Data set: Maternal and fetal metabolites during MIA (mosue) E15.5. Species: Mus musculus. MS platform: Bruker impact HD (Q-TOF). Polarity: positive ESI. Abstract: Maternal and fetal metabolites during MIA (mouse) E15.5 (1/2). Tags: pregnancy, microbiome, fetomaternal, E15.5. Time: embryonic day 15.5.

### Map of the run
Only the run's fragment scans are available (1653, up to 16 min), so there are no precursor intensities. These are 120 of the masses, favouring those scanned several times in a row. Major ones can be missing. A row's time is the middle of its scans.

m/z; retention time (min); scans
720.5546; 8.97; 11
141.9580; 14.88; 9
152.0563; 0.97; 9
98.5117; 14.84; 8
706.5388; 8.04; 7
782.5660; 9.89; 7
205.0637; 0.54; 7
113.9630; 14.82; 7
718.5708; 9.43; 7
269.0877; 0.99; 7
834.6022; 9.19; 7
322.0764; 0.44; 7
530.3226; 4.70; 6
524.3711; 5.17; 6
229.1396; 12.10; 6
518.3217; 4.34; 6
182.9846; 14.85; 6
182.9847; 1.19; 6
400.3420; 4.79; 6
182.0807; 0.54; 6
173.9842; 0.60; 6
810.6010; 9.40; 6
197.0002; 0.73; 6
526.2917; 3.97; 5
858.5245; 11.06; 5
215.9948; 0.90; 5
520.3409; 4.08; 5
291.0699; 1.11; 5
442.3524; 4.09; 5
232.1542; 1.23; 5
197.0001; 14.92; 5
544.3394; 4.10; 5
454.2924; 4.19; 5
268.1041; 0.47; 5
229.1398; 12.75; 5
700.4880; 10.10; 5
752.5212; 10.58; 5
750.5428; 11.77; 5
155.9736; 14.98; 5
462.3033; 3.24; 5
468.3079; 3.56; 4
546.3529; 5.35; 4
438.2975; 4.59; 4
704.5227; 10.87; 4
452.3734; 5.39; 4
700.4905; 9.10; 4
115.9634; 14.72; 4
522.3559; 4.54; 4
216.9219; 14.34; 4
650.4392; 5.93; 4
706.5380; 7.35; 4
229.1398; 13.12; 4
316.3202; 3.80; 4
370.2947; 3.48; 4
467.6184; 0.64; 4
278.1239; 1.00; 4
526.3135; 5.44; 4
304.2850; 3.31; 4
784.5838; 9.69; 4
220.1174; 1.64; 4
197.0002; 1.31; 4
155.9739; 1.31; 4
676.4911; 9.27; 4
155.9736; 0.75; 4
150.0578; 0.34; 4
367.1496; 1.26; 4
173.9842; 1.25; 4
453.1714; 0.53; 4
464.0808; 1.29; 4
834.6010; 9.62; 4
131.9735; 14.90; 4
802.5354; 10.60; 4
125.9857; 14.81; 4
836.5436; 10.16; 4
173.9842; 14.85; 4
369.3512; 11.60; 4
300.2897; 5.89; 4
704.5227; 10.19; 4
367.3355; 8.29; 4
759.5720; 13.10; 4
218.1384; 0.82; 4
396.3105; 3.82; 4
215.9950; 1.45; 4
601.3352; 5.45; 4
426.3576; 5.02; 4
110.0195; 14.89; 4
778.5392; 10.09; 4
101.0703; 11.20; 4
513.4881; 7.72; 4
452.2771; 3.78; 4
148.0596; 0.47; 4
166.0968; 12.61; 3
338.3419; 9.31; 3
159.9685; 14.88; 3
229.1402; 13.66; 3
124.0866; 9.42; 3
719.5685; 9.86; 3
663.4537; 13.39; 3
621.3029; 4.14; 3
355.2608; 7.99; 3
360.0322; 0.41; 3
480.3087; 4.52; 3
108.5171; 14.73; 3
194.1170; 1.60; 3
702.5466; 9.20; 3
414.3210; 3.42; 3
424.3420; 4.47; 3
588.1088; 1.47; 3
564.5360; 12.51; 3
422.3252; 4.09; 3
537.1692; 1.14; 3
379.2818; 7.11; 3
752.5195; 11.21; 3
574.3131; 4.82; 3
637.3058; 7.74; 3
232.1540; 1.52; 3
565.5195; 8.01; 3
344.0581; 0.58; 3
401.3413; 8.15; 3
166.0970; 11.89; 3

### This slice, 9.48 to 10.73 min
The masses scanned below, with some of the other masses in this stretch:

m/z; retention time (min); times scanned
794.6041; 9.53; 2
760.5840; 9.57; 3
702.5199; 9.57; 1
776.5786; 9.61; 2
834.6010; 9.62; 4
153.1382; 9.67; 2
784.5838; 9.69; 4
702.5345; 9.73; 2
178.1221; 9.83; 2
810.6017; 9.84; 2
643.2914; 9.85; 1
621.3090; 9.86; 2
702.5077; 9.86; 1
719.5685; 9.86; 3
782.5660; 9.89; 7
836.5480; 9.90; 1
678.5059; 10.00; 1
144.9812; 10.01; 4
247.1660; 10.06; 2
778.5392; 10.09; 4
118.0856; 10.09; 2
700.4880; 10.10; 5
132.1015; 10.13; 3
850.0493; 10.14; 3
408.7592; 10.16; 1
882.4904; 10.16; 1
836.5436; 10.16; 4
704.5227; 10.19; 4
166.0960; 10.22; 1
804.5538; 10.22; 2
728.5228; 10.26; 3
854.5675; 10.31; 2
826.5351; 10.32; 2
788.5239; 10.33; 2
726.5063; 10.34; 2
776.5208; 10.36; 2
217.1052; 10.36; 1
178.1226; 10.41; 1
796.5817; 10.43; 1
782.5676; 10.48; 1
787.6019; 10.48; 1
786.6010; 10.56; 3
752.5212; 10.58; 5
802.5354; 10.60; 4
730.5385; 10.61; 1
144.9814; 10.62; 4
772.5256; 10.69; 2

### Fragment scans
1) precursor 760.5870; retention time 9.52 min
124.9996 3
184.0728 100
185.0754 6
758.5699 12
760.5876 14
phosphatidylcholine; PC 34:1; C42H82NO8P; [M+H]+.
Annotated peaks: 760.5876 C42H83NO8P+ (precursor); 184.0728 C5H15NO4P+

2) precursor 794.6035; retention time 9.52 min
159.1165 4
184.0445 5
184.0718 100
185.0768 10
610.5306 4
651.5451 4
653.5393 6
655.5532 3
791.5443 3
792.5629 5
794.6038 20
ether phosphatidylcholine; PC O-38:5; C46H84NO7P; [M+H]+.
Annotated peaks: 794.6038 C46H85NO7P+ (precursor); 651.5451 C40H76O4P+; 184.0718 C5H15NO4P+

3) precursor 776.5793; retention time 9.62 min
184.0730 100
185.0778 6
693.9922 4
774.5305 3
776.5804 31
Probably PC 34:1;O, C42H82NO9P, as [M+H]+. Confidence 0.70.
Annotated peaks: 776.5804 C42H83NO9P+ (precursor); 184.0730 C5H15NO4P+

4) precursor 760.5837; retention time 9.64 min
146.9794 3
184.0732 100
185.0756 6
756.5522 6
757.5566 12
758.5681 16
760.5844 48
C42H83NO8P+; most likely C42H82NO8P as [M+H]+. No structure assigned. Confidence 0.94. Likely class: Glycerophospholipids.
Annotated peaks: 760.5844 C42H83NO8P+ (precursor); 184.0732 C5H15NO4P+

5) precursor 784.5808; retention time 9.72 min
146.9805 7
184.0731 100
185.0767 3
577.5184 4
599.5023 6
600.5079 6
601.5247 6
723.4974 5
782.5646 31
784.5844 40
C44H83NO8P+; most likely C44H82NO8P as [M+H]+. No structure assigned. Confidence 0.96. Likely class: Glycerophospholipids.
Annotated peaks: 784.5844 C44H83NO8P+ (precursor); 600.5079 C35H71NO4P+; 599.5023 C39H67O4+; 577.5184 C37H69O4+; 184.0731 C5H15NO4P+

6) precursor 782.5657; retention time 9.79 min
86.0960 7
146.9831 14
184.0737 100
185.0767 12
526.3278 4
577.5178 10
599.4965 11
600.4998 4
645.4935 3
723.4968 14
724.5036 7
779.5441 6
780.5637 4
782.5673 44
Best ion formula, uncertain: C44H81NO8P+.

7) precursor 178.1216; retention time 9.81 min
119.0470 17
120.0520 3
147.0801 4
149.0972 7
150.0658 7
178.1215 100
Ion formula C11H16NO+; adduct and structure open. A better scan would help confirm this.

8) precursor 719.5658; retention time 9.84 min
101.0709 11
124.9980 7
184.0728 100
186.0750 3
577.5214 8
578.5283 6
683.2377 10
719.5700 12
C39H80N2O7P+; most likely C39H79N2O7P as [M+H]+. No structure assigned. Confidence 0.85.
Annotated peaks: 719.5700 C39H80N2O7P+ (precursor); 184.0728 C5H15NO4P+; 124.9980 C4HN2O3+; 101.0709 C4H9N2O+

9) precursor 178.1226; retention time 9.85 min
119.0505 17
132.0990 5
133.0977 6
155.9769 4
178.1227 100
Best ion formula, uncertain: C11H16NO+.

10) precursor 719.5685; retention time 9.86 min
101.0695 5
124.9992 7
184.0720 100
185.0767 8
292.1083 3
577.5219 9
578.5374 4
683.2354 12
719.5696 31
C39H80N2O7P+; most likely C39H79N2O7P as [M+H]+. No structure assigned. Confidence 0.85.
Annotated peaks: 719.5696 C39H80N2O7P+ (precursor); 184.0720 C5H15NO4P+; 124.9992 C2H6O4P+

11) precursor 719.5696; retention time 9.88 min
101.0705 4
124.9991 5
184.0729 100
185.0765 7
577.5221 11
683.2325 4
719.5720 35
C39H80N2O7P+; most likely C39H79N2O7P as [M+H]+. No structure assigned. Confidence 0.88.
Annotated peaks: 719.5720 C39H80N2O7P+ (precursor); 184.0729 C5H15NO4P+; 124.9991 C2H6O4P+; 101.0705 C4H9N2O+

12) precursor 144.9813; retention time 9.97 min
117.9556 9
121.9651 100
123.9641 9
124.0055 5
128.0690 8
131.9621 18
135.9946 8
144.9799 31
Reads as inorganic or metal-containing ion. Confidence 0.80.

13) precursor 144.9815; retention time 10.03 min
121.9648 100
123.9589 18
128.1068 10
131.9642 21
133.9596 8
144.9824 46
Reads as inorganic or metal-containing ion. Confidence 0.80.

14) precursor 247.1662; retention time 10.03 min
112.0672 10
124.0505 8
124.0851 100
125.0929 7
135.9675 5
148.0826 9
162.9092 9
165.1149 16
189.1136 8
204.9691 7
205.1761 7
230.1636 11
Best ion formula, uncertain: C12H19N6+. The call may need more than this one scan. Some main peaks are unassigned, so the spectrum may be mixed.

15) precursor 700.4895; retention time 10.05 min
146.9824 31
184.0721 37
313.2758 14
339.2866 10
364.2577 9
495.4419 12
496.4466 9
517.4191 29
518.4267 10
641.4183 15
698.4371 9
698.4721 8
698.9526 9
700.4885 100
Best ion formula, uncertain: C36H72NNaO8P+. Confidence 0.75. Likely class: Glycerophospholipids.
Annotated peaks: 700.4885 C36H72NNaO8P+ (precursor); 517.4191 C31H58NaO4+; 313.2758 C22H35N+•

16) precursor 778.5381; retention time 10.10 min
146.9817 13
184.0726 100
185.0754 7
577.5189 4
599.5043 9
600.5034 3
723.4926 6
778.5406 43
[M+H]+ of PC 36:6, C44H76NO8P. A better scan would help confirm this. Confidence 0.92.
Annotated peaks: 778.5406 C44H77NO8P+ (precursor); 723.4926 C41H72O8P+ loss of C3H5N; 184.0726 C5H15NO4P+

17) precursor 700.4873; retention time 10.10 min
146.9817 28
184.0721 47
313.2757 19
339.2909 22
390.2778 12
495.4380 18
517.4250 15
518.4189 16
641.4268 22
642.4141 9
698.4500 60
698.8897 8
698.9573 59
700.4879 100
Best ion formula, uncertain: C36H72NNaO8P+. A better scan would help confirm this.

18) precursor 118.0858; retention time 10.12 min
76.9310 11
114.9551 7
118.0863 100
Best ion formula, uncertain: C5H12NO2+. A better scan would help confirm this.

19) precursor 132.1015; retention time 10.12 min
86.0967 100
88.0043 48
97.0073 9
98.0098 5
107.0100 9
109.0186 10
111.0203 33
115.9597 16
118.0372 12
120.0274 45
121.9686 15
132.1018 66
C6H14NO2+; most likely C6H13NO2 as [M+H]+. No structure assigned. Some main peaks are unassigned, so the spectrum may be mixed.

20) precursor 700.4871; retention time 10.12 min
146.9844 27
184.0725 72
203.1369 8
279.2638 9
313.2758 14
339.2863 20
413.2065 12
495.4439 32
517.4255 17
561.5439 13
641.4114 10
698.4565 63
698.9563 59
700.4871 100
Best ion formula, uncertain: C36H72NNaO8P+. Confidence 0.86. Likely class: Glycerophospholipids.
Annotated peaks: 700.4871 C36H72NNaO8P+ (precursor); 641.4114 C33H63NaO8P+ loss of C3H9N; 517.4255 C33H57O4+; 495.4439 C34H57NO+•; 413.2065 C19H35NaO6P+; 339.2863 C19H40NaO3+; 313.2758 C22H35N+•; 279.2638 C17H36NaO+; 146.9844 C4H4O4P+

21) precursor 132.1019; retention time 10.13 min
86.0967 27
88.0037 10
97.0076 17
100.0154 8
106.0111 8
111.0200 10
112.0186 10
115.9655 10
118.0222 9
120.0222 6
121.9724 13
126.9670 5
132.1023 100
C6H14NO2+; most likely C6H13NO2 as [M+H]+. No structure assigned.

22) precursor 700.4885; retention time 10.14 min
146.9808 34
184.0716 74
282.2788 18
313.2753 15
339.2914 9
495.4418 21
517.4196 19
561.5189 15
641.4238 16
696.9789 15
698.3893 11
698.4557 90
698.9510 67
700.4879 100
Best ion formula, uncertain: C38H71NO8P+.

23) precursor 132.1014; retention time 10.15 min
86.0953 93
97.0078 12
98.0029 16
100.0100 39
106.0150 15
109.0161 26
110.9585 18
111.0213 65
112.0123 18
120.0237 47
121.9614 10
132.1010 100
C6H14NO2+; most likely C6H13NO2 as [M+H]+. No structure assigned. Some main peaks are unassigned, so the spectrum may be mixed.

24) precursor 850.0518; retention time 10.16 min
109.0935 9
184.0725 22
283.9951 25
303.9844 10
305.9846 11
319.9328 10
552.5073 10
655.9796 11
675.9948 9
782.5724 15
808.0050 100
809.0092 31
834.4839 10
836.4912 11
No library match. No formula scored well. Losses from the precursor: C3H6 to 808.0050.

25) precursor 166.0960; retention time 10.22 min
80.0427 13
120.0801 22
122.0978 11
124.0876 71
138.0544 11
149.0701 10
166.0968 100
C8H12N3O+; most likely C8H11N3O as [M+H]+. No structure assigned.

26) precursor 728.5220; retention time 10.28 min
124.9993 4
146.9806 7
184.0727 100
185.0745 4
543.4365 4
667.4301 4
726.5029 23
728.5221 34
C40H75NO8P+; most likely C40H74NO8P as [M+H]+. No structure assigned. Confidence 0.89. Likely class: Glycerophospholipids.
Annotated peaks: 728.5221 C40H75NO8P+ (precursor); 543.4365 C35H59O4+; 184.0727 C5H15NO4P+

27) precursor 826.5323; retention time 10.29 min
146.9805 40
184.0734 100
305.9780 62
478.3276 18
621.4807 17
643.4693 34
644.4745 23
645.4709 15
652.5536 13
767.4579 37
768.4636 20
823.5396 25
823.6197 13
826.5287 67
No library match. No formula scored well. Losses from the precursor: C3H9N to 767.4579.

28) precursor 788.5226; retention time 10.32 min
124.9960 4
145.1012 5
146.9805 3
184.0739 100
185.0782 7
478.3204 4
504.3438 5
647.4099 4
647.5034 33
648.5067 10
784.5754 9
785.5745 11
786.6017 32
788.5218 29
Best ion formula, uncertain: C45H75NO8P+. A better scan would help confirm this.

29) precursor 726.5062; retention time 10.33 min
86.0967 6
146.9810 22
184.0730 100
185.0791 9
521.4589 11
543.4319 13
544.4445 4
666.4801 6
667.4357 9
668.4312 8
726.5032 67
Tentatively the lipid PC 32:4 (C40H72NO8P, [M+H]+). A better scan would help confirm this. Confidence 0.70.
Annotated peaks: 726.5032 C40H73NO8P+ (precursor); 666.4801 C38H69NO6P+ loss of C2H4O2; 521.4589 C36H59NO+•; 184.0730 C5H15NO4P+; 86.0967 C5H12N+

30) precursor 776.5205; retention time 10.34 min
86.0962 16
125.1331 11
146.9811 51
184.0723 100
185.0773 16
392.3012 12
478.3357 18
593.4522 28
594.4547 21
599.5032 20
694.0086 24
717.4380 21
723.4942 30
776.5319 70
Tentatively the lipid PC 36:7 (C44H74NO8P, [M+H]+). Confidence 0.66.
Annotated peaks: 723.4942 C41H72O8P+ loss of C3H3N; 599.5032 C39H67O4+; 184.0723 C5H15NO4P+; 86.0962 C5H12N+

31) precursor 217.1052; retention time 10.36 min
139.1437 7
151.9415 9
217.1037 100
Reads as inorganic or metal-containing ion. A better scan would help confirm this. Confidence 0.78.

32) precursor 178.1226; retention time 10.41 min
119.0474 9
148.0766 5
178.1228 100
Ion formula C11H16NO+; adduct and structure open. A better scan would help confirm this.

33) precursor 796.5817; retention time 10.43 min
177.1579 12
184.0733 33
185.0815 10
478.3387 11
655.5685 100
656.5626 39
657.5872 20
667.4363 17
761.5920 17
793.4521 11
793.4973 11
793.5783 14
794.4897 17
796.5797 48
Best ion formula, uncertain: C45H83NO8P+.

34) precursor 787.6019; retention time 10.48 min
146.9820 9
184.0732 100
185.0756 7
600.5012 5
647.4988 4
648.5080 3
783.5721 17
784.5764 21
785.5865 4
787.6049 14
Ion formula C44H85NO8P+; adduct and structure open. Confidence 0.96. Likely class: Glycerophospholipids. What was isolated is the M+1 isotope of that ion.

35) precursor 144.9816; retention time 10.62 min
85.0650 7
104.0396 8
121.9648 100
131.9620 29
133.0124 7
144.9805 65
Reads as inorganic or metal-containing ion. A better scan would help confirm this. Confidence 0.78.

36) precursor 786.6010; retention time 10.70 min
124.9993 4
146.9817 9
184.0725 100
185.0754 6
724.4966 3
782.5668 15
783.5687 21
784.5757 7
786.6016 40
Ion formula C44H85NO8P+; adduct and structure open. Confidence 0.99. Likely class: Glycerophospholipids.
Annotated peaks: 786.6016 C44H85NO8P+ (precursor); 184.0725 C5H15NO4P+

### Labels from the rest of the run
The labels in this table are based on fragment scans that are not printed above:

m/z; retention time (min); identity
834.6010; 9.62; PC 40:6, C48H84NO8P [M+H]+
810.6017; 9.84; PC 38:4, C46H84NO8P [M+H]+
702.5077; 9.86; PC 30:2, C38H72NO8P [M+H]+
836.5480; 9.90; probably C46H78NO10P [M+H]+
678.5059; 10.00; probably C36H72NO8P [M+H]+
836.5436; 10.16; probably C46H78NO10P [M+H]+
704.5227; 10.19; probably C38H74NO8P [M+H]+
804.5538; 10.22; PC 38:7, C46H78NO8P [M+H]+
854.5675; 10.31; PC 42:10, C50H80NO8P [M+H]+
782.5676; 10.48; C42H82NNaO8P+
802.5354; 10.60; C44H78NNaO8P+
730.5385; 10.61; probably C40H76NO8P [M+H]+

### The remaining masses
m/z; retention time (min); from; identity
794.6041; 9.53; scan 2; PC O-38:5, C46H84NO7P [M+H]+
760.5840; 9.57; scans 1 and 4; PC 34:1, C42H82NO8P [M+H]+
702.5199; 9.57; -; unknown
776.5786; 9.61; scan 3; likely PC 34:1;O, C42H82NO9P [M+H]+
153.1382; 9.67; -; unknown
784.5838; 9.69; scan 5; probably C44H82NO8P [M+H]+
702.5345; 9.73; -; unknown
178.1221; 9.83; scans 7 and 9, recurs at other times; probably C11H16NO+ (perhaps background, or a peak's tail)
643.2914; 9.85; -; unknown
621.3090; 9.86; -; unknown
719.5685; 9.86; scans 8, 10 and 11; probably C39H79N2O7P [M+H]+
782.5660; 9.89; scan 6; tentatively C44H81NO8P+
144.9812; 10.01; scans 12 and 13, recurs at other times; probably an inorganic or metal-containing ion (perhaps background, or a peak's tail)
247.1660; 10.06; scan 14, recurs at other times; tentatively C12H19N6+ (the spectrum may be mixed) (perhaps background, or a peak's tail)
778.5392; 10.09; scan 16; likely PC 36:6, C44H76NO8P [M+H]+
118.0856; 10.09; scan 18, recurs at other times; tentatively C5H12NO2+ (perhaps background, or a peak's tail)
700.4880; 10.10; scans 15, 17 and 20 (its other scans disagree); tentatively C36H72NNaO8P+
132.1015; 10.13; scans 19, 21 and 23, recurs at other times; probably C6H13NO2 [M+H]+ (the spectrum may be mixed) (perhaps background, or a peak's tail)
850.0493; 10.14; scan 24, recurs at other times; unknown (perhaps background, or a peak's tail)
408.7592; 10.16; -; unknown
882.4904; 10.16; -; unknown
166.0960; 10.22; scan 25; probably C8H11N3O [M+H]+
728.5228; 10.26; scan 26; probably C40H74NO8P [M+H]+
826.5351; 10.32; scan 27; unknown
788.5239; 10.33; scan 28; tentatively C45H75NO8P+
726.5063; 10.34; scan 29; tentatively PC 32:4, C40H72NO8P [M+H]+
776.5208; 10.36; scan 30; tentatively PC 36:7, C44H74NO8P [M+H]+
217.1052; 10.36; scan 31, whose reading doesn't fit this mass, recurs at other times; unknown (perhaps background, or a peak's tail)
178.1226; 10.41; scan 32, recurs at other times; probably C11H16NO+ (perhaps background, or a peak's tail)
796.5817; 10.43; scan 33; tentatively C45H83NO8P+
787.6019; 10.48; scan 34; perhaps an isotope peak of C44H85NO8P+
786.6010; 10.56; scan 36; C44H85NO8P+
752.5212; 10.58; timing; probably [M+Na]+ of the molecule that gives 730.5385 (C40H76NO8P)
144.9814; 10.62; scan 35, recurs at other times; probably an inorganic or metal-containing ion (perhaps background, or a peak's tail)
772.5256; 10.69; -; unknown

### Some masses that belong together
- At 10.61 min, 2 masses probably come from one molecule, C40H76NO8P: 730.5385 [M+H]+ and 752.5212 [M+Na]+.